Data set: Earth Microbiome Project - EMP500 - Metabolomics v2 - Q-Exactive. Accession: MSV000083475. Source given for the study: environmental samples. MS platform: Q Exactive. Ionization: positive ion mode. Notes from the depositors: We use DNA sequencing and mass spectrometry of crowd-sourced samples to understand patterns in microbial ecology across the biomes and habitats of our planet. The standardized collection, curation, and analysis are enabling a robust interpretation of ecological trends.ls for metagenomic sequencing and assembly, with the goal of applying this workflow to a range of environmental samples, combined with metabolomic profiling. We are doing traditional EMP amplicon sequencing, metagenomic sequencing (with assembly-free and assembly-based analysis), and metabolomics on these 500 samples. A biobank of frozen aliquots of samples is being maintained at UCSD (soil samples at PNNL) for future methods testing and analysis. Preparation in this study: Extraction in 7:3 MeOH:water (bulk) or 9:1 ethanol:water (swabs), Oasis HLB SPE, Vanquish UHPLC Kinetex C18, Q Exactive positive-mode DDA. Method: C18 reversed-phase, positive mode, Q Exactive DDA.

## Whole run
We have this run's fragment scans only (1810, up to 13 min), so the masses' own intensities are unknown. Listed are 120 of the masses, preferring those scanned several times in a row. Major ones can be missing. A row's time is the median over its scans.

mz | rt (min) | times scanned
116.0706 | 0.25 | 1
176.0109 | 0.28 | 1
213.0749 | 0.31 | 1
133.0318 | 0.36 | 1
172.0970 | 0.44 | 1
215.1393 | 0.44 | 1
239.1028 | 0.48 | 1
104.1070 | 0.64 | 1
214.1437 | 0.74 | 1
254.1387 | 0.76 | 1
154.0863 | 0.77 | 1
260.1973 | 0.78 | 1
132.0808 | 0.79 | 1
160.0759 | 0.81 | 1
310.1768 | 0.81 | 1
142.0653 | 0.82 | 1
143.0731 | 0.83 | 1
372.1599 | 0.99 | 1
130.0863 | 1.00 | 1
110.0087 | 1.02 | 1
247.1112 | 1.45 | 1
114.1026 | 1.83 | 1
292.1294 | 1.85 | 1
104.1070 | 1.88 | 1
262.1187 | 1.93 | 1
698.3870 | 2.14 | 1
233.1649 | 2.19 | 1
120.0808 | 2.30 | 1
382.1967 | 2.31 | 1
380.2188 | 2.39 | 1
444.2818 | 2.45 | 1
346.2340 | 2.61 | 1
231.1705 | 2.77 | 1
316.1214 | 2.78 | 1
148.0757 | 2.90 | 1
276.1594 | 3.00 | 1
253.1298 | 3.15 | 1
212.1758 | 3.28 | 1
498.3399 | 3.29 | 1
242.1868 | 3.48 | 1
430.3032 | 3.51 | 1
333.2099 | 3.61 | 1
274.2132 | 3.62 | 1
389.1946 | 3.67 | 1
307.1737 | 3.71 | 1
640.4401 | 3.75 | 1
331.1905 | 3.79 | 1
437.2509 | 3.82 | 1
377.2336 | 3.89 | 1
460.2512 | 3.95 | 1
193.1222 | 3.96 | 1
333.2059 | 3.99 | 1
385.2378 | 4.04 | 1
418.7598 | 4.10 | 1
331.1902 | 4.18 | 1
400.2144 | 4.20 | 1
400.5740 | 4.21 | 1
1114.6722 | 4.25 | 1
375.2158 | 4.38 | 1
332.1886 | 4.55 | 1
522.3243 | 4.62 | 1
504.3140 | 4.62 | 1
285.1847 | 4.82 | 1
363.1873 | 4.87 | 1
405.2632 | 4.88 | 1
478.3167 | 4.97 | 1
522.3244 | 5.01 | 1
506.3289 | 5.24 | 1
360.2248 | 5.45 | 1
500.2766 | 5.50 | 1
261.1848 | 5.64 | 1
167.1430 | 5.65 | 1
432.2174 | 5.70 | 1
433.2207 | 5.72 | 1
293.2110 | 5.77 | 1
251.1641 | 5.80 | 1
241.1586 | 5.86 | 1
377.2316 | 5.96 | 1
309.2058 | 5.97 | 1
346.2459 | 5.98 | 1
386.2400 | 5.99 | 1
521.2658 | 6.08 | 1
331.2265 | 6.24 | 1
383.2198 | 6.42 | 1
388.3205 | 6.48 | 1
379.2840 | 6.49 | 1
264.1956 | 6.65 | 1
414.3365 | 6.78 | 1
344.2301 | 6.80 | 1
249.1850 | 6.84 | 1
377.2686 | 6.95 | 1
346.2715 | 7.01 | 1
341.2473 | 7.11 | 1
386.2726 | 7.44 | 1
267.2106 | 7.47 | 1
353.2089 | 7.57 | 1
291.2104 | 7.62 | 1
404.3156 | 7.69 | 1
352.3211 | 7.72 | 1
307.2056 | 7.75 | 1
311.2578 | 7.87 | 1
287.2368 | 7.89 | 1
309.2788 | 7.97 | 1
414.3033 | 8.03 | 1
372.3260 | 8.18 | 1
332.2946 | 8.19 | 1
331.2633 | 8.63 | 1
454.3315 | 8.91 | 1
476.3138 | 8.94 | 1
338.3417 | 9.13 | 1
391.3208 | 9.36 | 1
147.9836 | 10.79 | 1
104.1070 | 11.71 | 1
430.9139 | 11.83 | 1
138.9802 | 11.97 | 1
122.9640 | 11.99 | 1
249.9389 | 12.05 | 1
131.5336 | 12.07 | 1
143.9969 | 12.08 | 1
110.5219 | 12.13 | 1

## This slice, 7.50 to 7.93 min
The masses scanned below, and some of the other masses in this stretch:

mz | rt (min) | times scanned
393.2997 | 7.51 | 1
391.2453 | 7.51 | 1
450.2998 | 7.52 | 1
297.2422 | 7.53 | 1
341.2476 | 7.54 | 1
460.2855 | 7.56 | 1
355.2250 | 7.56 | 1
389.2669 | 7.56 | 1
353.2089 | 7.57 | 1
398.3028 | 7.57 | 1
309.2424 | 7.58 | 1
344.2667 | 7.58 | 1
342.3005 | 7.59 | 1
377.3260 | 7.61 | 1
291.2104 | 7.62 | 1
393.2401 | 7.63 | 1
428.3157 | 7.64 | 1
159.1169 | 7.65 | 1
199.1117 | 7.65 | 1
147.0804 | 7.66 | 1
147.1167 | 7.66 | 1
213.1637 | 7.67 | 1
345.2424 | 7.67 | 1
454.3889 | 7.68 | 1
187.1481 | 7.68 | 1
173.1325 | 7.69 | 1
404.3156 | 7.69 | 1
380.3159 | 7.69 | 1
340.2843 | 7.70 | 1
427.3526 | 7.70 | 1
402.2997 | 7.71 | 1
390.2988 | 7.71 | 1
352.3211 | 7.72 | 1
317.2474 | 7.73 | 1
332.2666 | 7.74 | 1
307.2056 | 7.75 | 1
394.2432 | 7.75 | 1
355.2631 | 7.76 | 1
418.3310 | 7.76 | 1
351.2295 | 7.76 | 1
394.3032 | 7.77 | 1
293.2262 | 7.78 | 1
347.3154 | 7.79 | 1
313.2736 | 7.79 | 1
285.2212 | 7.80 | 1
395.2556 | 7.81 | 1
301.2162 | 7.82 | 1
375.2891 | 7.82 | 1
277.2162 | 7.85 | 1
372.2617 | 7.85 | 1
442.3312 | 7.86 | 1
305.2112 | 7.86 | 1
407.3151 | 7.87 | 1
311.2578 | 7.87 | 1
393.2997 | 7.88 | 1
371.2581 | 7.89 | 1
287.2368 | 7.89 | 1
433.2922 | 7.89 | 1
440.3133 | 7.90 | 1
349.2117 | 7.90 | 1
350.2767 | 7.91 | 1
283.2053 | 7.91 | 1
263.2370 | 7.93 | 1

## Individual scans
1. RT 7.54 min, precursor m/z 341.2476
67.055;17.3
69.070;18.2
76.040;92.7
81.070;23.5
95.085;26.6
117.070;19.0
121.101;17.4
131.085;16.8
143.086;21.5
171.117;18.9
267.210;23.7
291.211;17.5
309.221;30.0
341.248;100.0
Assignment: The ion is C23H33O2+.
Peak assignments: 67.055: C5H7+ | 69.070: C5H9+ | 81.070: C6H9+ | 95.085: C7H11+ | 117.070: C9H9+ | 121.101: C9H13+ | 131.085: C10H11+ | 143.086: C11H11+ | 171.117: C13H15+ | 267.210: C20H27+ (loss of C3H6O2) | 291.211: C22H27+ | 309.221: C22H29O+ (loss of CH4O) | 341.248: precursor

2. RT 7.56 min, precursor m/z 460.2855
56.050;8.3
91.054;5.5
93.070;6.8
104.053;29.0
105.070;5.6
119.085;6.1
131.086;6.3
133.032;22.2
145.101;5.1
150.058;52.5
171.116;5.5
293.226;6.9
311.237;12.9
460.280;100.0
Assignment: Small ions: 171.116 C13H15+, 145.101 C11H13+, 131.086 C10H11+, 119.085 C9H11+, 105.070 C8H9+, 93.070 C7H9+, 91.054 C7H7+, 56.050 C3H6N+.

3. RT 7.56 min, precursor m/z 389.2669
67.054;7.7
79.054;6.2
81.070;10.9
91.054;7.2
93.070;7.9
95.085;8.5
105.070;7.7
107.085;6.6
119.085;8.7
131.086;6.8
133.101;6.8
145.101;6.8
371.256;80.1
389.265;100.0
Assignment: Likely formula C22H38O4 ([M+Na]+, ion C22H38NaO4+). Another ion of the same compound would help confirm this.
Peak assignments: 67.054: C5H7+ | 79.054: C6H7+ | 81.070: C6H9+ | 91.054: C7H7+ | 93.070: C7H9+ | 95.085: C7H11+ | 105.070: C8H9+ | 107.085: C8H11+ | 119.085: C9H11+ | 131.086: C10H11+ | 133.101: C10H13+ | 145.101: C11H13+ | 371.256: C22H36NaO3+ (loss of H2O) | 389.265: precursor

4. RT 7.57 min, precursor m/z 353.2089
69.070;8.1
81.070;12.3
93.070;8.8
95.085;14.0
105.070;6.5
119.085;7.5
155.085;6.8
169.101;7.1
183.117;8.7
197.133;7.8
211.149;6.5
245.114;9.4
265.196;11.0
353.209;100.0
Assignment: Ion formula probably C21H30NaO3+.
Ranked candidates for C21H30O3 [M+Na]+: 21-hydroxyprogesterone64-85-7, CC12CCC(=O)C=C1CCC1C2CCC2(C)C(C(=O)CO)CCC12: 0.11 | not listed: 0.89
Peak assignments: 69.070: C5H9+ | 81.070: C6H9+ | 93.070: C7H9+ | 95.085: C7H11+ | 105.070: C8H9+ | 119.085: C9H11+ | 155.085: C12H11+ | 169.101: C13H13+ | 183.117: C14H15+ | 197.133: C15H17+ | 211.149: C16H19+ | 245.114: C13H18NaO3+ | 353.209: precursor

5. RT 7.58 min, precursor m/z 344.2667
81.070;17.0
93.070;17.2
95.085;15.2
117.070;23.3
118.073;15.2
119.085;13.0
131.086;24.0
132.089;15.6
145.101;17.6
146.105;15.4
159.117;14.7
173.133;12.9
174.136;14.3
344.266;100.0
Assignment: Ion formula probably C23H35O2+. What was isolated is the M+1 isotope of that ion.

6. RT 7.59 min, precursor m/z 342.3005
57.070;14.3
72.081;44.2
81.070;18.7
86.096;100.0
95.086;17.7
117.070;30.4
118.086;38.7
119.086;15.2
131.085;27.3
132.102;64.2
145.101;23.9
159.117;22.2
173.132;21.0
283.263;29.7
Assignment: Formula C20H39NO3, ion [M+H]+. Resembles Leu-C14:0 (CCCCCCCCCCCCCC(=O)NC(CC(C)C)C(=O)O) but not peak for peak; possibly an isomer. The spectrum does not place double bonds or branches.
Peak assignments: 57.070: C4H9+ | 72.081: C4H10N+ | 81.070: C6H9+ | 86.096: C5H12N+ | 95.086: C7H11+ | 117.070: C9H9+ | 118.086: C5H12NO2+ | 119.086: C9H11+ | 131.085: C10H11+ | 132.102: C6H14NO2+ | 145.101: C11H13+ | 159.117: C12H15+ | 173.132: C13H17+ | 283.263: C18H35O2+ (loss of C2H5NO)

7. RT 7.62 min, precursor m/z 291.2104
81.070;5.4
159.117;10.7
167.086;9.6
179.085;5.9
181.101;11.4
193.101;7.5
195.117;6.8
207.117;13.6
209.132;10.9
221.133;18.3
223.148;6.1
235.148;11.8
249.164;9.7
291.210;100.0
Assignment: Ion formula probably C22H27+.
Peak assignments: 81.070: C6H9+ | 159.117: C12H15+ | 167.086: C13H11+ | 179.085: C14H11+ | 181.101: C14H13+ | 193.101: C15H13+ (loss of C7H14) | 195.117: C15H15+ (loss of C7H12) | 207.117: C16H15+ (loss of C6H12) | 209.132: C16H17+ (loss of C6H10) | 221.133: C17H17+ (loss of C5H10) | 223.148: C17H19+ (loss of C5H8) | 235.148: C18H19+ (loss of C4H8) | 249.164: C19H21+ (loss of C3H6) | 291.210: precursor

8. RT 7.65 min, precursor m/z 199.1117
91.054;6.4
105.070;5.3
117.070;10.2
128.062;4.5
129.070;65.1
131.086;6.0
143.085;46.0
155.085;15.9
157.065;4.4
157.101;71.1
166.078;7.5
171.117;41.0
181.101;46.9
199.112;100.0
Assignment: The ion is C14H15O+.
Peak assignments: 91.054: C7H7+ | 105.070: C8H9+ (loss of C6H6O) | 117.070: C9H9+ (loss of C5H6O) | 129.070: C10H9+ (loss of C4H6O) | 131.086: C10H11+ (loss of C4H4O) | 143.085: C11H11+ (loss of C3H4O) | 155.085: C12H11+ (loss of C2H4O) | 157.065: C11H9O+ (loss of C3H6) | 157.101: C12H13+ (loss of C2H2O) | 166.078: C13H10+• | 171.117: C13H15+ (loss of CO) | 181.101: C14H13+ (loss of H2O) | 199.112: precursor

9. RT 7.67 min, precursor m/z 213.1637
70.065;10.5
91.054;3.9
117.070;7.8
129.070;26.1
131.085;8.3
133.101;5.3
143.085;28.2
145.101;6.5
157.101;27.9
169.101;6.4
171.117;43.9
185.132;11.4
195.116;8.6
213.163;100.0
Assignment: Mass differences fit C2H4 to 185.132, C3H6 to 171.117, C4H8 to 157.101, C5H8 to 145.101. Small ions: 171.117 C13H15+, 169.101 C13H13+, 157.101 C12H13+, 145.101 C11H13+, 143.085 C11H11+, 133.101 C10H13+, 131.085 C10H11+, 129.070 C10H9+, 117.070 C9H9+, 91.054 C7H7+.

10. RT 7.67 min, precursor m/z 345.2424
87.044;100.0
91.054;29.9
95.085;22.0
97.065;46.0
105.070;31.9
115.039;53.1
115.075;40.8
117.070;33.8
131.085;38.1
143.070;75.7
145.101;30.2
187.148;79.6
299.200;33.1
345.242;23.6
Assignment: The ion is C22H33O3+.
Peak assignments: 87.044: C4H7O2+ | 91.054: C7H7+ | 95.085: C7H11+ | 97.065: C6H9O+ | 105.070: C8H9+ | 115.039: C5H7O3+ | 115.075: C6H11O2+ | 117.070: C9H9+ | 131.085: C10H11+ | 143.070: C7H11O3+ | 145.101: C11H13+ | 187.148: C14H19+ | 299.200: C20H27O2+ (loss of C2H6O) | 345.242: precursor

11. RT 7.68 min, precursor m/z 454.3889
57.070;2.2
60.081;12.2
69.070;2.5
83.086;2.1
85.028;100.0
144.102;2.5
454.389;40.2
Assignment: The ion is C27H52NO4+.
Peak assignments: 60.081: C3H10N+ | 85.028: C4H5O2+ | 454.389: precursor

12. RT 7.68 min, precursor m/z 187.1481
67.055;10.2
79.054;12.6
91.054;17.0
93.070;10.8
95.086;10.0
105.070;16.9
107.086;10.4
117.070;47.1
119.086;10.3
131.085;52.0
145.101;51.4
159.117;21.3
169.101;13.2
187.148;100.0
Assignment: The ion is C14H19+.
Peak assignments: 67.055: C5H7+ | 79.054: C6H7+ | 91.054: C7H7+ (loss of C7H12) | 93.070: C7H9+ (loss of C7H10) | 95.086: C7H11+ (loss of C7H8) | 105.070: C8H9+ (loss of C6H10) | 107.086: C8H11+ (loss of C6H8) | 117.070: C9H9+ (loss of C5H10) | 119.086: C9H11+ (loss of C5H8) | 131.085: C10H11+ (loss of C4H8) | 145.101: C11H13+ (loss of C3H6) | 159.117: C12H15+ (loss of C2H4) | 187.148: precursor

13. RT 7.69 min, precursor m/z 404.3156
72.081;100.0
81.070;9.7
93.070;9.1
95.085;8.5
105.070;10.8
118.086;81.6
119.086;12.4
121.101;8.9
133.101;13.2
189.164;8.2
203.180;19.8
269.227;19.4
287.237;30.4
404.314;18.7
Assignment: Likely formula C25H41NO3 ([M+H]+, ion C25H42NO3+).
Peak assignments: 72.081: C4H10N+ | 81.070: C6H9+ | 93.070: C7H9+ | 95.085: C7H11+ | 105.070: C8H9+ | 118.086: C5H12NO2+ | 119.086: C9H11+ | 121.101: C9H13+ | 133.101: C10H13+ | 189.164: C14H21+ | 203.180: C15H23+ | 269.227: C20H29+ | 287.237: C20H31O+ | 404.314: precursor

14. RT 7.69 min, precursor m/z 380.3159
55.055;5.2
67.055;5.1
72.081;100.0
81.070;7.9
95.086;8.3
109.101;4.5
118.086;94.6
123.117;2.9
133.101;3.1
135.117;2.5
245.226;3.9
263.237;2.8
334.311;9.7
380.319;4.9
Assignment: Likely formula C23H41NO3 ([M+H]+, ion C23H42NO3+).
Peak assignments: 55.055: C4H7+ | 67.055: C5H7+ | 72.081: C4H10N+ | 81.070: C6H9+ | 95.086: C7H11+ | 109.101: C8H13+ | 118.086: C5H12NO2+ | 334.311: C22H40NO+ (loss of CH2O2) | 380.319: precursor

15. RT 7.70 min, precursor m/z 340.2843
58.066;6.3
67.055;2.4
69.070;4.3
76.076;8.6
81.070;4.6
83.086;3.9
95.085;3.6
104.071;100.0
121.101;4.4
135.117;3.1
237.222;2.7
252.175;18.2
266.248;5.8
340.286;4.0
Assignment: Likely formula C20H37NO3 ([M+H]+, ion C20H38NO3+). Class: Carboxylic acids and derivatives.
Ranked candidates for C20H37NO3 [M+H]+: ethyl 2-[[(Z)-hexadec-9-enoyl]amino]acetate, CCCCCCC=CCCCCCCCC(=O)NCC(=O)OCC: 0.13 | not listed: 0.87
Peak assignments: 58.066: C3H8N+ | 69.070: C5H9+ | 76.076: C3H10NO+ | 81.070: C6H9+ | 104.071: C4H10NO2+ | 121.101: C9H13+ | 266.248: C17H32NO+ (loss of C3H6O2) | 340.286: precursor

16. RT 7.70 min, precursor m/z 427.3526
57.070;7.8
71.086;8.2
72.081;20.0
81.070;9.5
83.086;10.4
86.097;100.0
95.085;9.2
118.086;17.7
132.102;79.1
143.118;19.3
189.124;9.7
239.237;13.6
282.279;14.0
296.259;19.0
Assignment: Likely formula C24H46N2O4 ([M+H]+, ion C24H47N2O4+). Class: Carboxylic acids and derivatives.
Peak assignments: 57.070: C4H9+ | 71.086: C5H11+ | 72.081: C4H10N+ | 81.070: C6H9+ | 83.086: C6H11+ | 86.097: C5H12N+ | 95.085: C7H11+ | 118.086: C5H12NO2+ | 132.102: C6H14NO2+ | 143.118: C7H15N2O+ | 189.124: C8H17N2O3+ | 239.237: C16H31O+ | 282.279: C18H36NO+ | 296.259: C18H34NO2+

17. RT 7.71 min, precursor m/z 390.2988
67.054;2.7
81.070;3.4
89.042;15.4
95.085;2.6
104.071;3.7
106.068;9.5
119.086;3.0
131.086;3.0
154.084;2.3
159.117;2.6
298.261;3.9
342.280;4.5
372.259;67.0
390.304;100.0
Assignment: Small ions: 104.071 C4H10NO2+, 81.070 C6H9+.

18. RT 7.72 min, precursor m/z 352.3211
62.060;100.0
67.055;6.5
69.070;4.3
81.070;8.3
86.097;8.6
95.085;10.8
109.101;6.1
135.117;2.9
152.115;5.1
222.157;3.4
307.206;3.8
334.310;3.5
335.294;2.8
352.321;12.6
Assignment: Fragments are those of a N-acylethanolamine. Mass fits NAE 20:2, C22H41NO2, as [M+H]+.
Peak assignments: 62.060: C2H8NO+ | 67.055: C5H7+ | 69.070: C5H9+ | 81.070: C6H9+ | 95.085: C7H11+ | 109.101: C8H13+ | 352.321: precursor

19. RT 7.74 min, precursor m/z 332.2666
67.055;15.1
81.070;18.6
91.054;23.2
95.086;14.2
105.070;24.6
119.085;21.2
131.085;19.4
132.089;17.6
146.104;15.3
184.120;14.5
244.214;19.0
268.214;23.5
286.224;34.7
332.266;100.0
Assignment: The ion is C22H35O2+. What was isolated is the M+1 isotope of that ion.

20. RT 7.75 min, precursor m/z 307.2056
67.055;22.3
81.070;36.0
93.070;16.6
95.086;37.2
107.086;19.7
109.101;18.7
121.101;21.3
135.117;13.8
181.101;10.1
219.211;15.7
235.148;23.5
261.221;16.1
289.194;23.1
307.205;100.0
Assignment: The ion is C22H27O+.
Peak assignments: 67.055: C5H7+ | 81.070: C6H9+ | 93.070: C7H9+ | 95.086: C7H11+ | 107.086: C8H11+ | 109.101: C8H13+ | 121.101: C9H13+ | 135.117: C10H15+ | 181.101: C14H13+ | 235.148: C18H19+ (loss of C4H8O) | 289.194: C22H25+ (loss of H2O) | 307.205: precursor

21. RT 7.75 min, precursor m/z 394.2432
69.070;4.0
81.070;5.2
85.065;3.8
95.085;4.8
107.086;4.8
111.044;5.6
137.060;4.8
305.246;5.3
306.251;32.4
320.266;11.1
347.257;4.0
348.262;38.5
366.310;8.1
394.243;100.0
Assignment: Small ions: 137.060 C8H9O2+, 111.044 C6H7O2+, 107.086 C8H11+, 95.085 C7H11+, 85.065 C5H9O+, 81.070 C6H9+, 69.070 C5H9+.

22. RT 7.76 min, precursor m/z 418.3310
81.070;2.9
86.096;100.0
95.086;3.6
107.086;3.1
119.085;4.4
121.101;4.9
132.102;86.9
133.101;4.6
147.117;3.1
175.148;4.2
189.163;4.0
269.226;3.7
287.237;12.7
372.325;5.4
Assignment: Likely formula C26H43NO3 ([M+H]+, ion C26H44NO3+). Class: Carboxylic acids and derivatives.
Peak assignments: 86.096: C5H12N+ | 119.085: C9H11+ | 121.101: C9H13+ | 132.102: C6H14NO2+ | 133.101: C10H13+ | 175.148: C13H19+ | 189.163: C14H21+ | 287.237: C20H31O+ | 372.325: C25H42NO+ (loss of CH2O2)

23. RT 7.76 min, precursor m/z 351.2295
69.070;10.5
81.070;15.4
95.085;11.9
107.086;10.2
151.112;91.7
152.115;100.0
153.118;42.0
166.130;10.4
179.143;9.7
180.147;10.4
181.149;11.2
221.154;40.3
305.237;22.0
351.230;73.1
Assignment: The ion is C22H32NaO2+. Another ion of the same compound would help confirm this.

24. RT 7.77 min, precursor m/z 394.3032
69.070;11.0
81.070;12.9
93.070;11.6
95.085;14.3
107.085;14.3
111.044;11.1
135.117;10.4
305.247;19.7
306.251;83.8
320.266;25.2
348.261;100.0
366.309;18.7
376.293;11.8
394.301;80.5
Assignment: Mass differences fit H2O to 376.293, CO to 366.309, C2H6O to 348.261. Small ions: 135.117 C10H15+, 111.044 C6H7O2+, 107.085 C8H11+, 95.085 C7H11+, 93.070 C7H9+, 81.070 C6H9+, 69.070 C5H9+.

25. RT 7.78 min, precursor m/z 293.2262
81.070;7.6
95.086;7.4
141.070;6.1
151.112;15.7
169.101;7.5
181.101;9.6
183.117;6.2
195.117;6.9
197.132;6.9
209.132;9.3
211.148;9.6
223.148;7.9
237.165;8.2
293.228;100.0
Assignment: Mass differences fit C4H8 to 237.165. Small ions: 169.101 C13H13+, 141.070 C11H9+, 95.086 C7H11+, 81.070 C6H9+.

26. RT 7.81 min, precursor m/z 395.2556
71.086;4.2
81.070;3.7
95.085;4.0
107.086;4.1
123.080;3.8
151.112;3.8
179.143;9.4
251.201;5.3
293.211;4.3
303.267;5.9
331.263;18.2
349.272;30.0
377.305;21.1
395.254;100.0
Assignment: Small ions: 151.112 C10H15O+, 123.080 C8H11O+, 107.086 C8H11+, 95.085 C7H11+, 81.070 C6H9+, 71.086 C5H11+.

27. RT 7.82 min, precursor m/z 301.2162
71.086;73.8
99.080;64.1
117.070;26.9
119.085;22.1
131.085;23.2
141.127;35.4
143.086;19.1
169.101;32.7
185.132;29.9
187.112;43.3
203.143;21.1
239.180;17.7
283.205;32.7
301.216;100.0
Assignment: The ion is C20H29O2+.
Peak assignments: 71.086: C5H11+ | 99.080: C6H11O+ | 117.070: C9H9+ | 119.085: C9H11+ | 131.085: C10H11+ | 141.127: C9H17O+ | 143.086: C11H11+ | 169.101: C13H13+ | 185.132: C14H17+ | 187.112: C13H15O+ | 203.143: C14H19O+ (loss of C6H10O) | 239.180: C18H23+ (loss of C2H6O2) | 283.205: C20H27O+ (loss of H2O) | 301.216: precursor

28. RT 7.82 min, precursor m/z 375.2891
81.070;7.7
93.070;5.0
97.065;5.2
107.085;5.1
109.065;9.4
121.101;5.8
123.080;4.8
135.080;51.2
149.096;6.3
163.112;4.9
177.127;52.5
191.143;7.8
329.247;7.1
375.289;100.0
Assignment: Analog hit: 5-(1,2,4a,5-tetramethyl-7-oxo-3,4,8,8a-tetrahydro-2H-naphthalen-1-yl)-3-methylpentanoic acid | CC1=CC(=O)CC2C1(C)CCC(C)C2(C)CCC(C)CC(=O)O | [M+H]+ | delta +54.0470 | +C4H6. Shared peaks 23, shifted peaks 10. Ion C24H39O3+, neutral C24H38O3. Treat the relationship as a lead only.
Peak assignments: 81.070: C6H9+ | 93.070: C7H9+ | 97.065: C6H9O+ | 107.085: C8H11+ | 109.065: C7H9O+ | 121.101: C9H13+ | 123.080: C8H11O+ | 135.080: C9H11O+ | 149.096: C10H13O+ | 163.112: C11H15O+ | 177.127: C12H17O+ | 191.143: C13H19O+ | 375.289: precursor

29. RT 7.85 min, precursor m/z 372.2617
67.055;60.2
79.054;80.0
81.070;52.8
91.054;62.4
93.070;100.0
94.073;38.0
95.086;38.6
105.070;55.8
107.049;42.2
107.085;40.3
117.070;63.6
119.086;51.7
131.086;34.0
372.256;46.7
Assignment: Tentatively the lipid FA 22:6;O2 ethyl ester (C24H36O4, [M+H-H2O]+). What was isolated is the M+1 isotope of that ion.

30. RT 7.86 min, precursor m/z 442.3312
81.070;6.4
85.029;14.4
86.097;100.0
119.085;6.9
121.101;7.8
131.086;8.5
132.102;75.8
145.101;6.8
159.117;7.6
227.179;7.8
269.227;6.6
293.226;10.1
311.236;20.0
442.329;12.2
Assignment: Likely formula C28H43NO3 ([M+H]+, ion C28H44NO3+). Class: Carboxylic acids and derivatives.
Peak assignments: 81.070: C6H9+ | 85.029: C4H5O2+ | 86.097: C5H12N+ | 119.085: C9H11+ | 121.101: C9H13+ | 131.086: C10H11+ | 132.102: C6H14NO2+ | 145.101: C11H13+ | 159.117: C12H15+ | 227.179: C17H23+ | 269.227: C20H29+ | 293.226: C22H29+ | 311.236: C22H31O+ | 442.329: precursor

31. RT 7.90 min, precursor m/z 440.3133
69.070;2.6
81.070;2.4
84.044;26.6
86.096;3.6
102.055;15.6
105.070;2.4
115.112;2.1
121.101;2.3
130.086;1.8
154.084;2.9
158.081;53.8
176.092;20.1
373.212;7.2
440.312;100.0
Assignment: Ion formula probably C21H47NO6P+. Another ion of the same compound would help confirm this.
Peak assignments: 69.070: C5H9+ | 81.070: C6H9+ | 105.070: C8H9+ | 121.101: C9H13+ | 158.081: C7H12NO3+ | 440.312: precursor

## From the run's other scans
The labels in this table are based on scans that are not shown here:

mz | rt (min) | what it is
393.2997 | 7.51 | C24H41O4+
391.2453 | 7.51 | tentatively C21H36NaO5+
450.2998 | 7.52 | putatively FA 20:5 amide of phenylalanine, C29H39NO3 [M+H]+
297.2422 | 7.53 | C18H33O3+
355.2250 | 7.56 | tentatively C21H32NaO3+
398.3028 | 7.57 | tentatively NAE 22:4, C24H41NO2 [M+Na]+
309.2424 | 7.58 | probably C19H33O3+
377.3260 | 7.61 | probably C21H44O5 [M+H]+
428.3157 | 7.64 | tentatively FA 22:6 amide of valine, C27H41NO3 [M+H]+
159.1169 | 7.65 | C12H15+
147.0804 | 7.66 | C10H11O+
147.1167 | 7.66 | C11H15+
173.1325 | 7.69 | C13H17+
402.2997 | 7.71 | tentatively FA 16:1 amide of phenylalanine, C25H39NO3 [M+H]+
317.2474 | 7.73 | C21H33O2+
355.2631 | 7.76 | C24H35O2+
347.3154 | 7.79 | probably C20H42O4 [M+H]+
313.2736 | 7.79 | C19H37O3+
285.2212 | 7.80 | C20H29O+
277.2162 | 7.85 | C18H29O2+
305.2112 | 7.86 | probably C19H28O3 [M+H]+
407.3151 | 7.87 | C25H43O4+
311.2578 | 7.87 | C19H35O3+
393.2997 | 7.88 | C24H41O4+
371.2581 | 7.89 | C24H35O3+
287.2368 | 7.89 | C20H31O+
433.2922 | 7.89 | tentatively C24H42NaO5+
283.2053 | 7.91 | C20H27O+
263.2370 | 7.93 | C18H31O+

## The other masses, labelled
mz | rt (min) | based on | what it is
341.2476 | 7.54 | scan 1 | C23H33O2+
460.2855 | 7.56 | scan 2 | unlabelled
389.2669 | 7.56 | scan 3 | probably C22H38O4 [M+Na]+
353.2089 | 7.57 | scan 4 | tentatively C21H30NaO3+
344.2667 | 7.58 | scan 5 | perhaps an isotope peak of C23H35O2+
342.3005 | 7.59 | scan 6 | tentatively Leu-C14:0 or an isomer, C20H39NO3 [M+H]+
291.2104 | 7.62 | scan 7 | tentatively C22H27+
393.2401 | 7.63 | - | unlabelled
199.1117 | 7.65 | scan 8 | C14H15O+
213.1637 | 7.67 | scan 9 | unlabelled
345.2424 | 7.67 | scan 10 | C22H33O3+
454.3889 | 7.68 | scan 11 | C27H52NO4+
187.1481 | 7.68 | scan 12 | C14H19+
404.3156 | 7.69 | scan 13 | probably C25H41NO3 [M+H]+
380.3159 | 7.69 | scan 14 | probably C23H41NO3 [M+H]+
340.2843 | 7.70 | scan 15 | probably C20H37NO3 [M+H]+
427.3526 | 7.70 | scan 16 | probably C24H46N2O4 [M+H]+
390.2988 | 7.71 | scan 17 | unlabelled
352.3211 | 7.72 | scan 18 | NAE 20:2, C22H41NO2 [M+H]+
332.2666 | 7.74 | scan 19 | perhaps an isotope peak of C22H35O2+
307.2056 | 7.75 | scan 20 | C22H27O+
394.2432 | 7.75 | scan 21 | unlabelled
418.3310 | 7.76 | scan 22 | probably C26H43NO3 [M+H]+
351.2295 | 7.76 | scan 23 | probably C22H32NaO2+
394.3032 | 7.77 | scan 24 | unlabelled
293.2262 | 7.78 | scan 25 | unlabelled
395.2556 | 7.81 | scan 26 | unlabelled
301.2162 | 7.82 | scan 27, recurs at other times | C20H29O2+ (perhaps background, or a peak's tail)
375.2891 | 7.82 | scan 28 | probably C24H38O3 [M+H]+
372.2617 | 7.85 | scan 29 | perhaps an isotope peak of C24H35O3+
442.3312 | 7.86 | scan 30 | probably C28H43NO3 [M+H]+
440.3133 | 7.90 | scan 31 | tentatively C21H47NO6P+
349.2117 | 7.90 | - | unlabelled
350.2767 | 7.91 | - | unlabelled